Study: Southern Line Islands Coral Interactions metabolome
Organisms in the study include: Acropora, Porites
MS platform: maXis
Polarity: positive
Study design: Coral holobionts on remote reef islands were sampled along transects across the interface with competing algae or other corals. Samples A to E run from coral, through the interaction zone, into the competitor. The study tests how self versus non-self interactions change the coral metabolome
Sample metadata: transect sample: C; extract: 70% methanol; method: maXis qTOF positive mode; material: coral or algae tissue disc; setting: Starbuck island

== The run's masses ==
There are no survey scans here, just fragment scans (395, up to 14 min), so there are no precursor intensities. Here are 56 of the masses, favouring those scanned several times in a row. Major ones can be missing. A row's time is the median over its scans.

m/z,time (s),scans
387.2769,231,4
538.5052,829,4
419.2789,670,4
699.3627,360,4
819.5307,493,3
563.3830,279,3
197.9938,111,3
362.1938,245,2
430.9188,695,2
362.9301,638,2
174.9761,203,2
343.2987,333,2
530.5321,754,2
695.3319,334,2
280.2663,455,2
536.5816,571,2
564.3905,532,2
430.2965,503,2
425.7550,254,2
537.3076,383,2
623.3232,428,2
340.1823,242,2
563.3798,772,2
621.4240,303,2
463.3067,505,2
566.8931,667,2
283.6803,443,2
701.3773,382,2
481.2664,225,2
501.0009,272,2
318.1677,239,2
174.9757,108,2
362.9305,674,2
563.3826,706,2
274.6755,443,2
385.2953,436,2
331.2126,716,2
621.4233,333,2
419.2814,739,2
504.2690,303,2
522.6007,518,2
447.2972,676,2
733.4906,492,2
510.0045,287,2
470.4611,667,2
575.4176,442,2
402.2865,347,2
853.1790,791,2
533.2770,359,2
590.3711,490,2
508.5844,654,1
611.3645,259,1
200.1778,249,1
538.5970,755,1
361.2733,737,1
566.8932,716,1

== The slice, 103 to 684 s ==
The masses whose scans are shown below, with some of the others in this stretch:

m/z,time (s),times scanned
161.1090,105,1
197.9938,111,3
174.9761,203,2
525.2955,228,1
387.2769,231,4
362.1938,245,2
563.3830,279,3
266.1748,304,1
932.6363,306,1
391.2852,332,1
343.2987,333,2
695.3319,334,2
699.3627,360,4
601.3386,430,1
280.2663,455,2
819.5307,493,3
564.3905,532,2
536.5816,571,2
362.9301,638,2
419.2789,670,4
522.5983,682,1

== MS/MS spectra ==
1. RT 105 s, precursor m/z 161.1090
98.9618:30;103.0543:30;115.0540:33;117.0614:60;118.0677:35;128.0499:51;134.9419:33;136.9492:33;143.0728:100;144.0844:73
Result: Likely formula C10H12N2 ([M+H]+, ion C10H13N2+). Some main peaks are unassigned, so the spectrum may be mixed.

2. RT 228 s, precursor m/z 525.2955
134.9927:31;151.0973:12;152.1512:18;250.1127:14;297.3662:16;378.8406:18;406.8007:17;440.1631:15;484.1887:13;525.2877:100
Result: Tentative composition C22H46NaO12+. This ion alone may not settle the call.

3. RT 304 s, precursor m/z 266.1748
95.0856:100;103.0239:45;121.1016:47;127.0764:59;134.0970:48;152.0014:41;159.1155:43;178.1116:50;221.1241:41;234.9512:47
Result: Tentative composition C15H24NO3+. Some main peaks are unassigned, so the spectrum may be mixed.

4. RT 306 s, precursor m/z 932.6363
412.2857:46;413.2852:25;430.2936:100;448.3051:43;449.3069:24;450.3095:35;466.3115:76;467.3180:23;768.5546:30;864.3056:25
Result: Tentative composition C52H87N2O12+. The selected precursor is its M+1 isotope peak. (p = 0.61)

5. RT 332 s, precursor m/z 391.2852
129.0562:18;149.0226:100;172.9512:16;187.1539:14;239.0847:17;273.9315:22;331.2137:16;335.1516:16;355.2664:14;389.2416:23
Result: Tentative composition C24H39O4+. Some main peaks are unassigned, so the spectrum may be mixed.

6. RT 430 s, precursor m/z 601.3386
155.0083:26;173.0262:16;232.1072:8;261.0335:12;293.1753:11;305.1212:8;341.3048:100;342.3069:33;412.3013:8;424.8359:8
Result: Tentatively the lipid LPI 18:0 (C27H53O12P, [M+H]+). (p = 0.58).
Assigned peaks: 293.1753 C17H25O4+; 305.1212 C13H21O8+; 341.3048 C21H41O3+

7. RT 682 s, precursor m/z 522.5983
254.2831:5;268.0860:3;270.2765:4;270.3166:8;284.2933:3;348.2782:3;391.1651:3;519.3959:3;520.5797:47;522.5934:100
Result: Tentative composition C36H76N+.

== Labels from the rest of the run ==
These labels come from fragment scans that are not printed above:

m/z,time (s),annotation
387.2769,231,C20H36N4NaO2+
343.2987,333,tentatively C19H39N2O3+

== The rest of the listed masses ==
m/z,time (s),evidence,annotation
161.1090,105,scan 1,probably C10H12N2 [M+H]+ (the spectrum may be mixed)
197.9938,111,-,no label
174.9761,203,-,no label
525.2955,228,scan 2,"tentatively C22H46NaO12+, in a PEG-type series, so probably a contaminant"
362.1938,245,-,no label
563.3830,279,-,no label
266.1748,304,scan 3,tentatively C15H24NO3+ (the spectrum may be mixed)
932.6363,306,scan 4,perhaps an isotope peak of C52H87N2O12+
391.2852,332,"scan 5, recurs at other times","tentatively C24H39O4+ (the spectrum may be mixed) (perhaps background, or a peak's tail)"
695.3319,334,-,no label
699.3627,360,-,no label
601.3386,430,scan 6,"tentatively LPI 18:0, C27H53O12P [M+H]+"
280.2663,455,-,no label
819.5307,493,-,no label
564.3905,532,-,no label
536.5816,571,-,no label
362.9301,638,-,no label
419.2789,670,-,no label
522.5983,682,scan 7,tentatively C36H76N+